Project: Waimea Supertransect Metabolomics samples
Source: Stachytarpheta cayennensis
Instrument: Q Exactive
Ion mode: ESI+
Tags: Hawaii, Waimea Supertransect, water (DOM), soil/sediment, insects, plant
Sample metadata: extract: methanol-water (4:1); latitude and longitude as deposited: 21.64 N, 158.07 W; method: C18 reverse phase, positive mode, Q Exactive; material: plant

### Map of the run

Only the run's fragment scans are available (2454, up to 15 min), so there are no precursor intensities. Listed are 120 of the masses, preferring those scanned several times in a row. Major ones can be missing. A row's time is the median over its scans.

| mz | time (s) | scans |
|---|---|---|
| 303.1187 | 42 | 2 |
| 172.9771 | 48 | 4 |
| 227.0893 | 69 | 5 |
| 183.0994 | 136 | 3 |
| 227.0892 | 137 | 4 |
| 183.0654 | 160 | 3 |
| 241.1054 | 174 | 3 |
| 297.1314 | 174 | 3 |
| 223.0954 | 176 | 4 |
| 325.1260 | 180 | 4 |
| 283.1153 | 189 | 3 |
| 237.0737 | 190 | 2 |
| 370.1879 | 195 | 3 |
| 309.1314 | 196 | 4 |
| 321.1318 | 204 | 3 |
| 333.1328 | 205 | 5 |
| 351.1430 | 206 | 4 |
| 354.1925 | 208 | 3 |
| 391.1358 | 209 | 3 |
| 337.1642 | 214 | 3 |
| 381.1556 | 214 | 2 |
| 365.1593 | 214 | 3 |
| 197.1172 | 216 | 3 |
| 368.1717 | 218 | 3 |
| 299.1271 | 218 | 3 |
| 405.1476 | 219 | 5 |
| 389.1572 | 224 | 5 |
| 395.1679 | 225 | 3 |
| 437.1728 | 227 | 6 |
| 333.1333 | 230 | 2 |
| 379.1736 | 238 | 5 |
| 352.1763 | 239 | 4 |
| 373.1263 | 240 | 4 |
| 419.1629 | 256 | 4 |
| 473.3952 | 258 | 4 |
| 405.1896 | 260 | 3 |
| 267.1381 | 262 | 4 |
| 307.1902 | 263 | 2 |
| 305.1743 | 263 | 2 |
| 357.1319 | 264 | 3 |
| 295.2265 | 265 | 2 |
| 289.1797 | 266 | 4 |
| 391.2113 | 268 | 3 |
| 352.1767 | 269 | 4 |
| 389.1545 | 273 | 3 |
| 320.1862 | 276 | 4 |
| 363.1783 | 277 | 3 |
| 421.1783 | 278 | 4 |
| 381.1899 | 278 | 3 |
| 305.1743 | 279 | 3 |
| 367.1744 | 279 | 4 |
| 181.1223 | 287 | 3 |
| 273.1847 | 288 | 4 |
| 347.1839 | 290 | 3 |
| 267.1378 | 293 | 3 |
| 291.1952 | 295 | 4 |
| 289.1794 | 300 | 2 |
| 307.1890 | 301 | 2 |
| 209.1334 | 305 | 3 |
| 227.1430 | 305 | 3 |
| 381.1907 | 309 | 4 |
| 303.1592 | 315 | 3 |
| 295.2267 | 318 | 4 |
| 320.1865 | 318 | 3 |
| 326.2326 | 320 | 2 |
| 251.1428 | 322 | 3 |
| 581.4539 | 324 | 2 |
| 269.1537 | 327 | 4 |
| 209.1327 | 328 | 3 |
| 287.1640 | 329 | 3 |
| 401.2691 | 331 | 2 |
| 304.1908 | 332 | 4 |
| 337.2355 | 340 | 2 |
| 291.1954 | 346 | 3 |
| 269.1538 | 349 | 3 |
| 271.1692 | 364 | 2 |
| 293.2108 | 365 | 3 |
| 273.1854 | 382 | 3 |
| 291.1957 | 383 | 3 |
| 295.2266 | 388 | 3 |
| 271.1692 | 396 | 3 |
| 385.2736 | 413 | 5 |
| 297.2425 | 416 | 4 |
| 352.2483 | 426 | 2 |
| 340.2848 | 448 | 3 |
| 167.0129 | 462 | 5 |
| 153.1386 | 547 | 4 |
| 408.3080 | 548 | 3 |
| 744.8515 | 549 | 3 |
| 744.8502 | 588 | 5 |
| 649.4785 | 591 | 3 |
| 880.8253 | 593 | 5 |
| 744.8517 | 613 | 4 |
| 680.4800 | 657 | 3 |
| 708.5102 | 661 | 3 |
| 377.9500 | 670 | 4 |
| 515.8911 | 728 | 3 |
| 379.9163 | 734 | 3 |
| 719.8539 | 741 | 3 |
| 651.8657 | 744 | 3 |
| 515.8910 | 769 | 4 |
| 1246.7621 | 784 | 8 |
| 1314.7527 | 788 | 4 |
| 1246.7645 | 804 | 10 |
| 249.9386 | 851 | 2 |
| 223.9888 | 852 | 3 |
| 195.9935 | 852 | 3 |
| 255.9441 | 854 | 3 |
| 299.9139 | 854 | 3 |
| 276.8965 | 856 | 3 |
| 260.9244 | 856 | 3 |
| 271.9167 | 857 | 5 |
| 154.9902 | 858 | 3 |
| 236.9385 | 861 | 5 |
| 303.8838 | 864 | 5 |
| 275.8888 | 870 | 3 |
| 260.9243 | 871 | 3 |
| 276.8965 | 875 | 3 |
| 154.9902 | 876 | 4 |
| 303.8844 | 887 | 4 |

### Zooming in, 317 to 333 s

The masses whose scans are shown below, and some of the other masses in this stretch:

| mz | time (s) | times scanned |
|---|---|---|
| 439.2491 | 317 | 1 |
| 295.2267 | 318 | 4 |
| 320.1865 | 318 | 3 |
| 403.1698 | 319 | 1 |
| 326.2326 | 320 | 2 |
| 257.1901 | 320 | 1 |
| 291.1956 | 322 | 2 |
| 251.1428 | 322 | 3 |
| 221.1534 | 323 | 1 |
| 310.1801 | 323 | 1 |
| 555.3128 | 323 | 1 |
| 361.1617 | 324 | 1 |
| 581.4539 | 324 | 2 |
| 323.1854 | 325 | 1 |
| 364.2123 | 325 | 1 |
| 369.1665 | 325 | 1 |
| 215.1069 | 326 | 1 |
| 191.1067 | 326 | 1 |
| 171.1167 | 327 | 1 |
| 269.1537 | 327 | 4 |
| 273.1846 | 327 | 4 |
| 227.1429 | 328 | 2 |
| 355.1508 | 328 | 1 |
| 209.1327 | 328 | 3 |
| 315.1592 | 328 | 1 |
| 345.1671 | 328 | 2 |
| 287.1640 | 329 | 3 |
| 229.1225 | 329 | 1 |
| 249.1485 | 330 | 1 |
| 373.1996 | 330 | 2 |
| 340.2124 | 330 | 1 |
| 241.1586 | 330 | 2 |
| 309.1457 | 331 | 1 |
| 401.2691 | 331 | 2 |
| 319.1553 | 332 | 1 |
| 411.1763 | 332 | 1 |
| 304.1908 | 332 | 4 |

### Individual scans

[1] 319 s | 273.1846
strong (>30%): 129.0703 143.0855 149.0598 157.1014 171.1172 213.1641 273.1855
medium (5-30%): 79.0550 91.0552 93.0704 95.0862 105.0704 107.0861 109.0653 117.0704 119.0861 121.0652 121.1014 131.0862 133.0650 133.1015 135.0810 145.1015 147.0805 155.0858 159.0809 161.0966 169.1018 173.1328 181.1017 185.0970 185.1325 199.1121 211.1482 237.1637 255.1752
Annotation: Composition C18H25O2+; not identified further. (p = 0.99).
Fragment ions: 273.1855 C18H25O2+ (precursor) | 255.1752 C18H23O+ loss of H2O | 237.1637 C18H21+ loss of 2 H2O | 213.1641 C16H21+ loss of C2H4O2 | 211.1482 C16H19+ loss of C2H6O2 | 199.1121 C14H15O+ loss of C4H10O | 185.1325 C14H17+ loss of C4H8O2 | 185.0970 C13H13O+ loss of C5H12O | 173.1328 C13H17+ loss of C5H8O2 | 171.1172 C13H15+ loss of C5H10O2 | 169.1018 C13H13+ loss of C5H12O2 | 161.0966 C11H13O+ loss of C7H12O | 159.0809 C11H11O+ loss of C7H14O | 157.1014 C12H13+ loss of C6H12O2 | 155.0858 C12H11+ loss of C6H14O2 | 149.0598 C9H9O2+ loss of C9H16 | 147.0805 C10H11O+ loss of C8H14O | 145.1015 C11H13+ loss of C7H12O2 | 143.0855 C11H11+ loss of C7H14O2 | 135.0810 C9H11O+ loss of C9H14O | 133.1015 C10H13+ loss of C8H12O2 | 133.0650 C9H9O+ loss of C9H16O | 131.0862 C10H11+ loss of C8H14O2 | 129.0703 C10H9+ loss of C8H16O2 | 121.1014 C9H13+ loss of C9H12O2 | 121.0652 C8H9O+ loss of C10H16O | 119.0861 C9H11+ loss of C9H14O2 | 117.0704 C9H9+ loss of C9H16O2 | 109.0653 C7H9O+ loss of C11H16O | 107.0861 C8H11+ loss of C10H14O2 | 105.0704 C8H9+ loss of C10H16O2 | 95.0862 C7H11+ loss of C11H14O2 | 93.0704 C7H9+ loss of C11H16O2 | 91.0552 C7H7+ loss of C11H18O2 | 79.0550 C6H7+ loss of C12H18O2

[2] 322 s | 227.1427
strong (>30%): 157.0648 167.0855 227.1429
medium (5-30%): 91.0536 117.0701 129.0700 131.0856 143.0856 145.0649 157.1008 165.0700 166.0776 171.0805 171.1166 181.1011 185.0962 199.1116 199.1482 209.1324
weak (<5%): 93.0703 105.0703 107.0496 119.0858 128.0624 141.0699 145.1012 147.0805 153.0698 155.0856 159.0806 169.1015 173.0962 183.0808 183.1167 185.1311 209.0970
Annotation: Composition C16H19O+; not identified further. (p = 1.00).
Fragment ions: 227.1429 C16H19O+ (precursor) | 209.1324 C16H17+ loss of H2O | 199.1482 C15H19+ loss of CO | 199.1116 C14H15O+ loss of C2H4 | 185.0962 C13H13O+ loss of C3H6 | 183.1167 C14H15+ loss of C2H4O | 183.0808 C13H11O+ loss of C3H8 | 181.1011 C14H13+ loss of C2H6O | 173.0962 C12H13O+ loss of C4H6 | 171.1166 C13H15+ loss of C3H4O | 171.0805 C12H11O+ loss of C4H8 | 169.1015 C13H13+ loss of C3H6O | 167.0855 C13H11+ loss of C3H8O | 166.0776 C13H10+• | 165.0700 C13H9+ | 159.0806 C11H11O+ loss of C5H8 | 157.1008 C12H13+ loss of C4H6O | 157.0648 C11H9O+ loss of C5H10 | 155.0856 C12H11+ loss of C4H8O | 153.0698 C12H9+ loss of C4H10O | 147.0805 C10H11O+ loss of C6H8 | 145.1012 C11H13+ loss of C5H6O | 145.0649 C10H9O+ loss of C6H10 | 143.0856 C11H11+ loss of C5H8O | 141.0699 C11H9+ loss of C5H10O | 131.0856 C10H11+ loss of C6H8O | 129.0700 C10H9+ loss of C6H10O | 119.0858 C9H11+ loss of C7H8O | 117.0701 C9H9+ loss of C7H10O | 107.0496 C7H7O+ loss of C9H12 | 105.0703 C8H9+ loss of C8H10O | 93.0703 C7H9+ loss of C9H10O | 91.0536 C7H7+ loss of C9H12O

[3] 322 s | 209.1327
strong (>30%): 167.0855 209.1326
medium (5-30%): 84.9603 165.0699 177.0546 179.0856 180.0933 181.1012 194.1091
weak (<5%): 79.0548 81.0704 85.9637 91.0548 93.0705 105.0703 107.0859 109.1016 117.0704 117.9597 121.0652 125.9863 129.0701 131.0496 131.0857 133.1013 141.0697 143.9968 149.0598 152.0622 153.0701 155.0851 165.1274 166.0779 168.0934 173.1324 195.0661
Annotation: Composition C16H17+; not identified further. (p = 0.99).
Fragment ions: 209.1326 C16H17+ (precursor) | 194.1091 C15H14+• | 181.1012 C14H13+ loss of C2H4 | 180.0933 C14H12+• | 179.0856 C14H11+ loss of C2H6 | 167.0855 C13H11+ loss of C3H6 | 166.0779 C13H10+• | 165.0699 C13H9+ loss of C3H8 | 155.0851 C12H11+ loss of C4H6 | 153.0701 C12H9+ loss of C4H8 | 141.0697 C11H9+ loss of C5H8 | 131.0857 C10H11+ loss of C6H6 | 117.0704 C9H9+ loss of C7H8 | 93.0705 C7H9+ loss of C9H8

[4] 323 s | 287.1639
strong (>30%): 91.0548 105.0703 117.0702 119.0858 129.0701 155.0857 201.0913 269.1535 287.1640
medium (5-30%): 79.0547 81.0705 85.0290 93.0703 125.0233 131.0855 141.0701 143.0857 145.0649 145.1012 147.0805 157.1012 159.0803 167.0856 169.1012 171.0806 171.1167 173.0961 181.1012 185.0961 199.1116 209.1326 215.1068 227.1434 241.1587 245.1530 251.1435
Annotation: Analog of 15-deoxy-PGJ2 (CCCCCC=CC=C1C(=O)C=CC1CC=CCCCC(=O)O); mass difference -30.0470, -C2H6. So [M+H]+ of C18H22O3. The formula is firmer than the structure.
Fragment ions: 287.1640 C18H23O3+ (precursor) | 269.1535 C18H21O2+ loss of H2O | 251.1435 C18H19O+ loss of 2 H2O | 241.1587 C17H21O+ loss of CH2O2 | 209.1326 C16H17+ loss of C2H6O3 | 185.0961 C13H13O+ loss of C5H10O2 | 181.1012 C14H13+ loss of C4H10O3 | 173.0961 C12H13O+ loss of C6H10O2 | 171.1167 C13H15+ loss of C5H8O3 | 171.0806 C12H11O+ loss of C6H12O2 | 169.1012 C13H13+ loss of C5H10O3 | 167.0856 C13H11+ loss of C5H12O3 | 159.0803 C11H11O+ loss of C7H12O2 | 157.1012 C12H13+ loss of C6H10O3 | 155.0857 C12H11+ loss of C6H12O3 | 147.0805 C10H11O+ loss of C8H12O2 | 145.0649 C10H9O+ loss of C8H14O2 | 143.0857 C11H11+ loss of C7H12O3 | 141.0701 C11H9+ loss of C7H14O3 | 131.0855 C10H11+ loss of C8H12O3 | 129.0701 C10H9+ loss of C8H14O3 | 119.0858 C9H11+ loss of C9H12O3 | 117.0702 C9H9+ loss of C9H14O3 | 105.0703 C8H9+ loss of C10H14O3 | 93.0703 C7H9+ loss of C11H14O3 | 91.0548 C7H7+ loss of C11H16O3 | 81.0705 C6H9+ | 79.0547 C6H7+

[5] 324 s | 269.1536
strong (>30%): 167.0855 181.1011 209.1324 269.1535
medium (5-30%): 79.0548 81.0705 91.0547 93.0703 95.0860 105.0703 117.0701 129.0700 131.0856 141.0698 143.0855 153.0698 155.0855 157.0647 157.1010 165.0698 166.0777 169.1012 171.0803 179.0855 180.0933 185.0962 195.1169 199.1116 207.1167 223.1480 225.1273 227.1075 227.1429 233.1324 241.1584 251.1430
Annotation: Comes out with scan 4, and together they fit one molecule, C18H22O3, as [M+H]+ there and [M+H-H2O]+ here. The ion is then C18H21O2+.
Fragment ions: 269.1535 C18H21O2+ (precursor) | 251.1430 C18H19O+ loss of H2O | 241.1584 C17H21O+ loss of CO | 233.1324 C18H17+ loss of 2 H2O | 227.1429 C16H19O+ loss of C2H2O | 227.1075 C15H15O2+ loss of C3H6 | 225.1273 C16H17O+ loss of C2H4O | 223.1480 C17H19+ loss of CH2O2 | 209.1324 C16H17+ loss of C2H4O2 | 207.1167 C16H15+ loss of C2H6O2 | 199.1116 C14H15O+ loss of C4H6O | 195.1169 C15H15+ loss of C3H6O2 | 185.0962 C13H13O+ loss of C5H8O | 181.1011 C14H13+ loss of C4H8O2 | 179.0855 C14H11+ loss of C4H10O2 | 171.0803 C12H11O+ loss of C6H10O | 169.1012 C13H13+ loss of C5H8O2 | 167.0855 C13H11+ loss of C5H10O2 | 166.0777 C13H10+• | 165.0698 C13H9+ loss of C5H12O2 | 157.1010 C12H13+ loss of C6H8O2 | 157.0647 C11H9O+ loss of C7H12O | 155.0855 C12H11+ loss of C6H10O2 | 153.0698 C12H9+ loss of C6H12O2 | 143.0855 C11H11+ loss of C7H10O2 | 141.0698 C11H9+ loss of C7H12O2 | 131.0856 C10H11+ loss of C8H10O2 | 129.0700 C10H9+ loss of C8H12O2 | 117.0701 C9H9+ loss of C9H12O2 | 105.0703 C8H9+ loss of C10H12O2 | 95.0860 C7H11+ loss of C11H10O2 | 93.0703 C7H9+ loss of C11H12O2 | 91.0547 C7H7+ loss of C11H14O2 | 81.0705 C6H9+ loss of C12H12O2 | 79.0548 C6H7+ loss of C12H14O2

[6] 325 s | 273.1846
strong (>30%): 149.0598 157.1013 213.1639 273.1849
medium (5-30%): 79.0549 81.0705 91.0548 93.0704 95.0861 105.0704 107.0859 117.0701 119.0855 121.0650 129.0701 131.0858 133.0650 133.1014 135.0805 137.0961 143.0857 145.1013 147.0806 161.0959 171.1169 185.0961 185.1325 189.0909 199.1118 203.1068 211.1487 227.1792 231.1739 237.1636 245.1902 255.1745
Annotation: Composition C18H25O2+; not identified further. (p = 0.99).
Fragment ions: 273.1849 C18H25O2+ (precursor) | 255.1745 C18H23O+ loss of H2O | 245.1902 C17H25O+ loss of CO | 237.1636 C18H21+ loss of 2 H2O | 231.1739 C16H23O+ loss of C2H2O | 227.1792 C17H23+ loss of CH2O2 | 213.1639 C16H21+ loss of C2H4O2 | 211.1487 C16H19+ loss of C2H6O2 | 203.1068 C13H15O2+ loss of C5H10 | 199.1118 C14H15O+ loss of C4H10O | 189.0909 C12H13O2+ loss of C6H12 | 185.1325 C14H17+ loss of C4H8O2 | 185.0961 C13H13O+ loss of C5H12O | 171.1169 C13H15+ loss of C5H10O2 | 161.0959 C11H13O+ loss of C7H12O | 157.1013 C12H13+ loss of C6H12O2 | 149.0598 C9H9O2+ loss of C9H16 | 147.0806 C10H11O+ loss of C8H14O | 145.1013 C11H13+ loss of C7H12O2 | 143.0857 C11H11+ loss of C7H14O2 | 137.0961 C9H13O+ loss of C9H12O | 135.0805 C9H11O+ loss of C9H14O | 133.1014 C10H13+ loss of C8H12O2 | 133.0650 C9H9O+ loss of C9H16O | 131.0858 C10H11+ loss of C8H14O2 | 129.0701 C10H9+ loss of C8H16O2 | 121.0650 C8H9O+ loss of C10H16O | 119.0855 C9H11+ loss of C9H14O2 | 117.0701 C9H9+ loss of C9H16O2 | 107.0859 C8H11+ loss of C10H14O2 | 105.0704 C8H9+ loss of C10H16O2 | 95.0861 C7H11+ loss of C11H14O2 | 93.0704 C7H9+ loss of C11H16O2 | 91.0548 C7H7+ loss of C11H18O2 | 81.0705 C6H9+ loss of C12H16O2 | 79.0549 C6H7+ loss of C12H18O2

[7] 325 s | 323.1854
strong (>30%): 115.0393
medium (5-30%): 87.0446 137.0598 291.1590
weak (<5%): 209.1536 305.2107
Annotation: Likely formula C18H26O5 ([M+H]+, ion C18H27O5+). (p = 0.71).
Fragment ions: 291.1590 C17H23O4+ loss of CH4O | 137.0598 C8H9O2+ loss of C10H18O3 | 115.0393 C5H7O3+ | 87.0446 C4H7O2+

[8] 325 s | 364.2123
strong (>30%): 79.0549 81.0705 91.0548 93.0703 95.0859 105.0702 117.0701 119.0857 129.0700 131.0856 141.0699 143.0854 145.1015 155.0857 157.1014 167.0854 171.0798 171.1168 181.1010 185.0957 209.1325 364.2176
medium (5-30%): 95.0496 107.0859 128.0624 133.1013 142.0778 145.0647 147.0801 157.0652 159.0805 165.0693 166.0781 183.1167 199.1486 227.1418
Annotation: Ranked ion formulas (unconfirmed): C20H30NO5+, score 0.86. Under C20H30NO5+: assigned product ions: 199.1486 C15H19+, 185.0957 C13H13O+, 183.1167 C14H15+, 181.1010 C14H13+, 171.1168 C13H15+, 167.0854 C13H11+, 165.0693 C13H9+, 159.0805 C11H11O+, 157.1014 C12H13+, 157.0652 C11H9O+, 155.0857 C12H11+, 147.0801 C10H11O+, 145.1015 C11H13+, 145.0647 C10H9O+, 143.0854 C11H11+, 141.0699 C11H9+, 133.1013 C10H13+, 131.0856 C10H11+, 129.0700 C10H9+, 119.0857 C9H11+, 117.0701 C9H9+, 107.0859 C8H11+, 105.0702 C8H9+, 95.0859 C7H11+, 95.0496 C6H7O+, 93.0703 C7H9+, 91.0548 C7H7+, 81.0705 C6H9+, 79.0549 C6H7+. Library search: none.

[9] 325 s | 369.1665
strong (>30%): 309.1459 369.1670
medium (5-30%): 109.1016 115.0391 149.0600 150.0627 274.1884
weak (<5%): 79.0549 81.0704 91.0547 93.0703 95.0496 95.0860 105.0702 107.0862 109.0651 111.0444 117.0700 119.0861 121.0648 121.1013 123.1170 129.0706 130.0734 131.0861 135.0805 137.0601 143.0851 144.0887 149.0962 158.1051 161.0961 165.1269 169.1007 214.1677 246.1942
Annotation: Ion formula probably C20H26NaO5+. (p = 0.81).
Fragment ions: 369.1670 C20H26NaO5+ (precursor) | 309.1459 C18H22NaO3+ loss of C2H4O2 | 169.1007 C13H13+ | 165.1269 C11H17O+ | 161.0961 C11H13O+ | 149.0962 C10H13O+ | 149.0600 C9H9O2+ | 143.0851 C11H11+ | 137.0601 C8H9O2+ | 135.0805 C9H11O+ | 131.0861 C10H11+ | 129.0706 C10H9+ | 123.1170 C9H15+ | 121.1013 C9H13+ | 121.0648 C8H9O+ | 119.0861 C9H11+ | 117.0700 C9H9+ | 115.0391 C5H7O3+ | 111.0444 C6H7O2+ | 109.1016 C8H13+ | 109.0651 C7H9O+ | 107.0862 C8H11+ | 105.0702 C8H9+ | 95.0860 C7H11+ | 95.0496 C6H7O+ | 93.0703 C7H9+ | 91.0547 C7H7+ | 81.0704 C6H9+ | 79.0549 C6H7+

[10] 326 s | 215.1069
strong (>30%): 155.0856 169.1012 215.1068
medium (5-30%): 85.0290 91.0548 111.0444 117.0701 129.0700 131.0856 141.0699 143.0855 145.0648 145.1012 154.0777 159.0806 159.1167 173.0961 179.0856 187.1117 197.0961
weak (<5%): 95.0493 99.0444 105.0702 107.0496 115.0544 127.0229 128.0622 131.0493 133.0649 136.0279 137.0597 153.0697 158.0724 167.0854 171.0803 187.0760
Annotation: Composition C14H15O2+; not identified further. (p = 1.00).
Fragment ions: 215.1068 C14H15O2+ (precursor) | 197.0961 C14H13O+ loss of H2O | 187.1117 C13H15O+ loss of CO | 187.0760 C12H11O2+ loss of C2H4 | 179.0856 C14H11+ loss of 2 H2O | 173.0961 C12H13O+ loss of C2H2O | 171.0803 C12H11O+ loss of C2H4O | 169.1012 C13H13+ loss of CH2O2 | 159.1167 C12H15+ loss of C2O2 | 159.0806 C11H11O+ loss of C3H4O | 155.0856 C12H11+ loss of C2H4O2 | 154.0777 C12H10+• | 153.0697 C12H9+ loss of C2H6O2 | 145.1012 C11H13+ loss of C3H2O2 | 145.0648 C10H9O+ loss of C4H6O | 143.0855 C11H11+ loss of C3H4O2 | 141.0699 C11H9+ loss of C3H6O2 | 131.0856 C10H11+ loss of C4H4O2 | 129.0700 C10H9+ loss of C4H6O2 | 117.0701 C9H9+ loss of C5H6O2 | 115.0544 C9H7+ loss of C5H8O2 | 111.0444 C6H7O2+ loss of C8H8 | 107.0496 C7H7O+ loss of C7H8O | 105.0702 C8H9+ loss of C6H6O2 | 91.0548 C7H7+ loss of C7H8O2 | 85.0290 C4H5O2+ loss of C10H10

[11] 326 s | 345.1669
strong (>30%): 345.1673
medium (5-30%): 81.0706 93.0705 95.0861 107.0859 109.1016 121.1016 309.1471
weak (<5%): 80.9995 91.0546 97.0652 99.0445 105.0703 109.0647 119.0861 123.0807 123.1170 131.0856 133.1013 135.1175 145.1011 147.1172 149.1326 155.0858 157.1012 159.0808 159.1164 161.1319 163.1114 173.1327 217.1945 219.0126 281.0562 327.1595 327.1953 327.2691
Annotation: Elutes with scan 7, and the two masses fit one molecule, C18H26O5, as [M+H]+ there and [M+Na]+ here. So this ion is probably C18H26NaO5+.
Fragment ions: 345.1673 C18H26NaO5+ (precursor) | 173.1327 C13H17+ loss of C5H9NaO5 | 163.1114 C11H15O+ loss of C7H11NaO4 | 161.1319 C12H17+ loss of C6H9NaO5 | 159.1164 C12H15+ loss of C6H11NaO5 | 159.0808 C11H11O+ loss of C7H15NaO4 | 157.1012 C12H13+ loss of C6H13NaO5 | 155.0858 C12H11+ | 149.1326 C11H17+ loss of C7H9NaO5 | 147.1172 C11H15+ loss of C7H11NaO5 | 145.1011 C11H13+ | 135.1175 C10H15+ | 133.1013 C10H13+ | 131.0856 C10H11+ | 123.1170 C9H15+ | 123.0807 C8H11O+ | 121.1016 C9H13+ | 119.0861 C9H11+ | 109.1016 C8H13+ | 109.0647 C7H9O+ | 107.0859 C8H11+ | 105.0703 C8H9+ | 99.0445 C5H7O2+ | 97.0652 C6H9O+ | 95.0861 C7H11+ | 93.0705 C7H9+ | 91.0546 C7H7+ | 81.0706 C6H9+

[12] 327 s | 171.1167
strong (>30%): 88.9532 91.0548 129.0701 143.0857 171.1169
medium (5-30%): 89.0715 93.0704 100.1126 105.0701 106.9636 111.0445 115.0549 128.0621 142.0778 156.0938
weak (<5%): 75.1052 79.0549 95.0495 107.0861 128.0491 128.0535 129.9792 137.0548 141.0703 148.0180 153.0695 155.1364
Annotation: Ion formula probably C13H15+. May be an in-source fragment. (p = 0.86).
Fragment ions: 171.1169 C13H15+ (precursor) | 156.0938 C12H12+• | 143.0857 C11H11+ loss of C2H4 | 142.0778 C11H10+• | 141.0703 C11H9+ loss of C2H6 | 129.0701 C10H9+ loss of C3H6 | 128.0621 C10H8+• | 115.0549 C9H7+ loss of C4H8 | 107.0861 C8H11+ loss of C5H4 | 105.0701 C8H9+ loss of C5H6 | 93.0704 C7H9+ loss of C6H6 | 91.0548 C7H7+ loss of C6H8

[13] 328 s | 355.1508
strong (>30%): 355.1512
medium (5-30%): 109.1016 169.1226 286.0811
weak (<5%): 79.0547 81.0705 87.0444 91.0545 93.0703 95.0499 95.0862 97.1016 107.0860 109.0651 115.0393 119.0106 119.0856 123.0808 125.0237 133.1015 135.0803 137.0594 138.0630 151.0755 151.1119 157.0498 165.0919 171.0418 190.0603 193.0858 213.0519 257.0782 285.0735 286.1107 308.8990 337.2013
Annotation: Ranked ion formulas (unconfirmed): C14H28O8P+, score 0.66; C16H23N2O7+, score 0.26. Top candidate: [M+H]+ of C14H27O8P. Under C14H28O8P+: assigned product ions: 285.0735 C9H18O8P+, 257.0782 C8H18O7P+, 213.0519 C6H14O6P+, 193.0858 C11H13O3+, 171.0418 C4H12O5P+, 169.1226 C10H17O2+, 165.0919 C10H13O2+, 157.0498 C7H9O4+, 151.1119 C10H15O+, 151.0755 C9H11O2+, 137.0594 C8H9O2+, 135.0803 C9H11O+, 133.1015 C10H13+, 125.0237 C6H5O3+, 123.0808 C8H11O+, 119.0856 C9H11+, 115.0393 C5H7O3+, 109.1016 C8H13+, 109.0651 C7H9O+, 107.0860 C8H11+, 97.1016 C7H13+, 95.0862 C7H11+, 95.0499 C6H7O+, 93.0703 C7H9+, 91.0545 C7H7+, 87.0444 C4H7O2+, 81.0705 C6H9+, 79.0547 C6H7+. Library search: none.

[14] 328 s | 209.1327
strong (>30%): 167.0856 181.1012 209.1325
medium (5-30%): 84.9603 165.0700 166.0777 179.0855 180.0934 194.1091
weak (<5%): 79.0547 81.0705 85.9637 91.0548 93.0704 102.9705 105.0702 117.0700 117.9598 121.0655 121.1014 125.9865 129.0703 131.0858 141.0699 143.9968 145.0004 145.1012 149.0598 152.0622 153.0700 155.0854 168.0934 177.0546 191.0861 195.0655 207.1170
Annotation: Composition C16H17+; not identified further. (p = 0.99).
Fragment ions: 209.1325 C16H17+ (precursor) | 194.1091 C15H14+• | 181.1012 C14H13+ loss of C2H4 | 180.0934 C14H12+• | 179.0855 C14H11+ loss of C2H6 | 167.0856 C13H11+ loss of C3H6 | 166.0777 C13H10+• | 165.0700 C13H9+ loss of C3H8 | 153.0700 C12H9+ loss of C4H8 | 141.0699 C11H9+ loss of C5H8 | 117.0700 C9H9+ loss of C7H8 | 93.0704 C7H9+ loss of C9H8 | 91.0548 C7H7+ loss of C9H10

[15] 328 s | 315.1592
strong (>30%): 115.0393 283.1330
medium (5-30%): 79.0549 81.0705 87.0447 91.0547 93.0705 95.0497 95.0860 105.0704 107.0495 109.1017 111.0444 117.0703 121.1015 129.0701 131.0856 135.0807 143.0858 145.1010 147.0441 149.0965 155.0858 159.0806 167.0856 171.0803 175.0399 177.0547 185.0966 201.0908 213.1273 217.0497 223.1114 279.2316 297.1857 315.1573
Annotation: Composition C19H23O4+; not identified further. (p = 0.99).
Fragment ions: 315.1573 C19H23O4+ (precursor) | 283.1330 C18H19O3+ loss of CH4O | 223.1114 C16H15O+ loss of C3H8O3 | 217.0497 C12H9O4+ loss of C7H14 | 213.1273 C15H17O+ loss of C4H6O3 | 201.0908 C13H13O2+ loss of C6H10O2 | 185.0966 C13H13O+ loss of C6H10O3 | 177.0547 C10H9O3+ loss of C9H14O | 175.0399 C10H7O3+ loss of C9H16O | 171.0803 C12H11O+ loss of C7H12O3 | 167.0856 C13H11+ loss of C6H12O4 | 159.0806 C11H11O+ loss of C8H12O3 | 155.0858 C12H11+ loss of C7H12O4 | 149.0965 C10H13O+ loss of C9H10O3 | 147.0441 C9H7O2+ loss of C10H16O2 | 145.1010 C11H13+ loss of C8H10O4 | 143.0858 C11H11+ loss of C8H12O4 | 135.0807 C9H11O+ loss of C10H12O3 | 131.0856 C10H11+ loss of C9H12O4 | 129.0701 C10H9+ loss of C9H14O4 | 121.1015 C9H13+ loss of C10H10O4 | 117.0703 C9H9+ loss of C10H14O4 | 115.0393 C5H7O3+ | 111.0444 C6H7O2+ | 109.1017 C8H13+ | 107.0495 C7H7O+ | 105.0704 C8H9+ | 95.0860 C7H11+ | 95.0497 C6H7O+ | 93.0705 C7H9+ | 91.0547 C7H7+ | 87.0447 C4H7O2+ | 81.0705 C6H9+ | 79.0549 C6H7+

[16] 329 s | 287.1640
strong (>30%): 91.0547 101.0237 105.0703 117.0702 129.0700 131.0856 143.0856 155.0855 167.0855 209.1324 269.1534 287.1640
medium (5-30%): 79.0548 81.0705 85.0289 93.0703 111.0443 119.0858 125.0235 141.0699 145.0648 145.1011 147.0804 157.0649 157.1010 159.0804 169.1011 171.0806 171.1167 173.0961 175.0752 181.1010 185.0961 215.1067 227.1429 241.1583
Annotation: Composition C18H23O3+; not identified further. (p = 1.00).
Fragment ions: 287.1640 C18H23O3+ (precursor) | 269.1534 C18H21O2+ loss of H2O | 241.1583 C17H21O+ loss of CH2O2 | 227.1429 C16H19O+ loss of C2H4O2 | 215.1067 C14H15O2+ loss of C4H8O | 209.1324 C16H17+ loss of C2H6O3 | 185.0961 C13H13O+ loss of C5H10O2 | 181.1010 C14H13+ loss of C4H10O3 | 175.0752 C11H11O2+ loss of C7H12O | 173.0961 C12H13O+ loss of C6H10O2 | 171.1167 C13H15+ loss of C5H8O3 | 171.0806 C12H11O+ loss of C6H12O2 | 169.1011 C13H13+ loss of C5H10O3 | 167.0855 C13H11+ loss of C5H12O3 | 159.0804 C11H11O+ loss of C7H12O2 | 157.1010 C12H13+ loss of C6H10O3 | 157.0649 C11H9O+ loss of C7H14O2 | 155.0855 C12H11+ loss of C6H12O3 | 147.0804 C10H11O+ loss of C8H12O2 | 145.1011 C11H13+ loss of C7H10O3 | 145.0648 C10H9O+ loss of C8H14O2 | 143.0856 C11H11+ loss of C7H12O3 | 141.0699 C11H9+ loss of C7H14O3 | 131.0856 C10H11+ loss of C8H12O3 | 129.0700 C10H9+ loss of C8H14O3 | 125.0235 C6H5O3+ loss of C12H18 | 119.0858 C9H11+ loss of C9H12O3 | 117.0702 C9H9+ loss of C9H14O3 | 111.0443 C6H7O2+ loss of C12H16O | 105.0703 C8H9+ loss of C10H14O3 | 101.0237 C4H5O3+ loss of C14H18 | 93.0703 C7H9+ loss of C11H14O3 | 91.0547 C7H7+ loss of C11H16O3 | 85.0289 C4H5O2+ | 81.0705 C6H9+ | 79.0548 C6H7+

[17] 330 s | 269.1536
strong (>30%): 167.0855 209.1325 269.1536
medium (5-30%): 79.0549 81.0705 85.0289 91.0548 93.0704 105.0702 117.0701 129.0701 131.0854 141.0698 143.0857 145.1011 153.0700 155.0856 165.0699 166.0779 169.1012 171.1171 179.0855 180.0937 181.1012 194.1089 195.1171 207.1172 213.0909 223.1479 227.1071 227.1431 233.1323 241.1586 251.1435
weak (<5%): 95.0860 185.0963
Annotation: Elutes with scan 4, and the two masses fit one molecule, C18H22O3, as [M+H]+ there and [M+H-H2O]+ here. The ion is then C18H21O2+.
Fragment ions: 269.1536 C18H21O2+ (precursor) | 251.1435 C18H19O+ loss of H2O | 241.1586 C17H21O+ loss of CO | 233.1323 C18H17+ loss of 2 H2O | 227.1431 C16H19O+ loss of C2H2O | 227.1071 C15H15O2+ loss of C3H6 | 223.1479 C17H19+ loss of CH2O2 | 213.0909 C14H13O2+ loss of C4H8 | 209.1325 C16H17+ loss of C2H4O2 | 207.1172 C16H15+ loss of C2H6O2 | 195.1171 C15H15+ loss of C3H6O2 | 185.0963 C13H13O+ loss of C5H8O | 181.1012 C14H13+ loss of C4H8O2 | 179.0855 C14H11+ loss of C4H10O2 | 171.1171 C13H15+ loss of C5H6O2 | 169.1012 C13H13+ loss of C5H8O2 | 167.0855 C13H11+ loss of C5H10O2 | 165.0699 C13H9+ loss of C5H12O2 | 155.0856 C12H11+ loss of C6H10O2 | 153.0700 C12H9+ loss of C6H12O2 | 145.1011 C11H13+ loss of C7H8O2 | 143.0857 C11H11+ loss of C7H10O2 | 141.0698 C11H9+ loss of C7H12O2 | 131.0854 C10H11+ loss of C8H10O2 | 129.0701 C10H9+ loss of C8H12O2 | 117.0701 C9H9+ loss of C9H12O2 | 105.0702 C8H9+ loss of C10H12O2 | 95.0860 C7H11+ loss of C11H10O2 | 93.0704 C7H9+ loss of C11H12O2 | 91.0548 C7H7+ loss of C11H14O2 | 85.0289 C4H5O2+ loss of C14H16 | 81.0705 C6H9+ loss of C12H12O2 | 79.0549 C6H7+ loss of C12H14O2

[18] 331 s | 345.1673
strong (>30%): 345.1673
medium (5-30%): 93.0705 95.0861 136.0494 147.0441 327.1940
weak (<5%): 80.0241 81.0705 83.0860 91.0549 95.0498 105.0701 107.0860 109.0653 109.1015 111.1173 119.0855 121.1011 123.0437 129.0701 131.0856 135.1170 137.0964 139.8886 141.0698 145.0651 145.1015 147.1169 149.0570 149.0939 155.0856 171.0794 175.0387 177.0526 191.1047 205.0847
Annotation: Elutes with scan 7, and the two masses fit one molecule, C18H26O5, as [M+H]+ there and [M+Na]+ here. So this ion is probably C18H26NaO5+.
Fragment ions: 345.1673 C18H26NaO5+ (precursor) | 205.0847 C10H14NaO3+ loss of C8H12O2 | 191.1047 C10H16NaO2+ loss of C8H10O3 | 177.0526 C8H10NaO3+ loss of C10H16O2 | 175.0387 C10H7O3+ | 171.0794 C10H12NaO+ loss of C8H14O4 | 155.0856 C12H11+ | 149.0939 C8H14NaO+ loss of C10H12O4 | 149.0570 C7H10NaO2+ loss of C11H16O3 | 147.1169 C11H15+ loss of C7H11NaO5 | 147.0441 C9H7O2+ loss of C9H19NaO3 | 145.1015 C11H13+ | 145.0651 C10H9O+ | 141.0698 C11H9+ | 137.0964 C9H13O+ | 135.1170 C10H15+ | 131.0856 C10H11+ | 129.0701 C10H9+ | 123.0437 C7H7O2+ | 121.1011 C9H13+ | 119.0855 C9H11+ | 111.1173 C8H15+ | 109.1015 C8H13+ | 109.0653 C7H9O+ | 107.0860 C8H11+ | 105.0701 C8H9+ | 95.0861 C7H11+ | 95.0498 C6H7O+ | 93.0705 C7H9+ | 91.0549 C7H7+ | 83.0860 C6H11+ | 81.0705 C6H9+

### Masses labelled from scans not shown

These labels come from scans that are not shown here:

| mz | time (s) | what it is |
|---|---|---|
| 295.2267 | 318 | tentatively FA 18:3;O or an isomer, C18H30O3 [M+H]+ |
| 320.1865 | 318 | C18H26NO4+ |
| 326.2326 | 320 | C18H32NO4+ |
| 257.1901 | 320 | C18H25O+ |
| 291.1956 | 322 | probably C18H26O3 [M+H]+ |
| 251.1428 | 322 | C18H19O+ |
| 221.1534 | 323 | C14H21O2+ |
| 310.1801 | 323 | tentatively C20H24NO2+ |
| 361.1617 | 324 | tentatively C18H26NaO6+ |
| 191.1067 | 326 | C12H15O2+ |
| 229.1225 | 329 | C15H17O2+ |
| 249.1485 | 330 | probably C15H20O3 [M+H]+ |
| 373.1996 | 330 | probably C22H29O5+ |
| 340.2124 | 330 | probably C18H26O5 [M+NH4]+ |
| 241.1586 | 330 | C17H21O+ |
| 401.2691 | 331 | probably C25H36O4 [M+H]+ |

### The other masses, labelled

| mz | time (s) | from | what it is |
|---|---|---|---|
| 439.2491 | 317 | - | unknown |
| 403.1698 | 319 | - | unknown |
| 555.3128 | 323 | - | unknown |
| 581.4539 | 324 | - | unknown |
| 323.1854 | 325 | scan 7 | probably C18H26O5 [M+H]+ |
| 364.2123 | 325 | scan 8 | unknown |
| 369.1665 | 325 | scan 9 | tentatively C20H26NaO5+ |
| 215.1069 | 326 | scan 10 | C14H15O2+ |
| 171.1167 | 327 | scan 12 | tentatively C13H15+ |
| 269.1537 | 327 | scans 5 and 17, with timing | probably [M+H-H2O]+ of the molecule that gives 287.1640 (C18H22O3) |
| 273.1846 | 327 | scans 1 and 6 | C18H25O2+ |
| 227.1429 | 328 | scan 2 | C16H19O+ |
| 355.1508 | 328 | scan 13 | unknown |
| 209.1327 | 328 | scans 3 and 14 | C16H17+ |
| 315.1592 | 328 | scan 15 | C19H23O4+ |
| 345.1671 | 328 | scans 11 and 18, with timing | probably [M+Na]+ of the molecule that gives 323.1854 (C18H26O5) |
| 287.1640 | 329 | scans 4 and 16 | probably C18H22O3 [M+H]+ |
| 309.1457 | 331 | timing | probably [M+Na]+ of the molecule that gives 287.1640 (C18H22O3) |
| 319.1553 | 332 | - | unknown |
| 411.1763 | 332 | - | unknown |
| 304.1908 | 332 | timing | probably [M+NH4]+ of the molecule that gives 287.1640 (C18H22O3) |

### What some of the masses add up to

- At 325 s, 2 masses probably come from one molecule, C18H26O5: 323.1854 [M+H]+ and 345.1671 [M+Na]+.
- At 329 s, 4 masses probably come from one molecule, C18H22O3: 287.1640 [M+H]+, 309.1457 [M+Na]+, 304.1908 [M+NH4]+ and 269.1537 [M+H-H2O]+.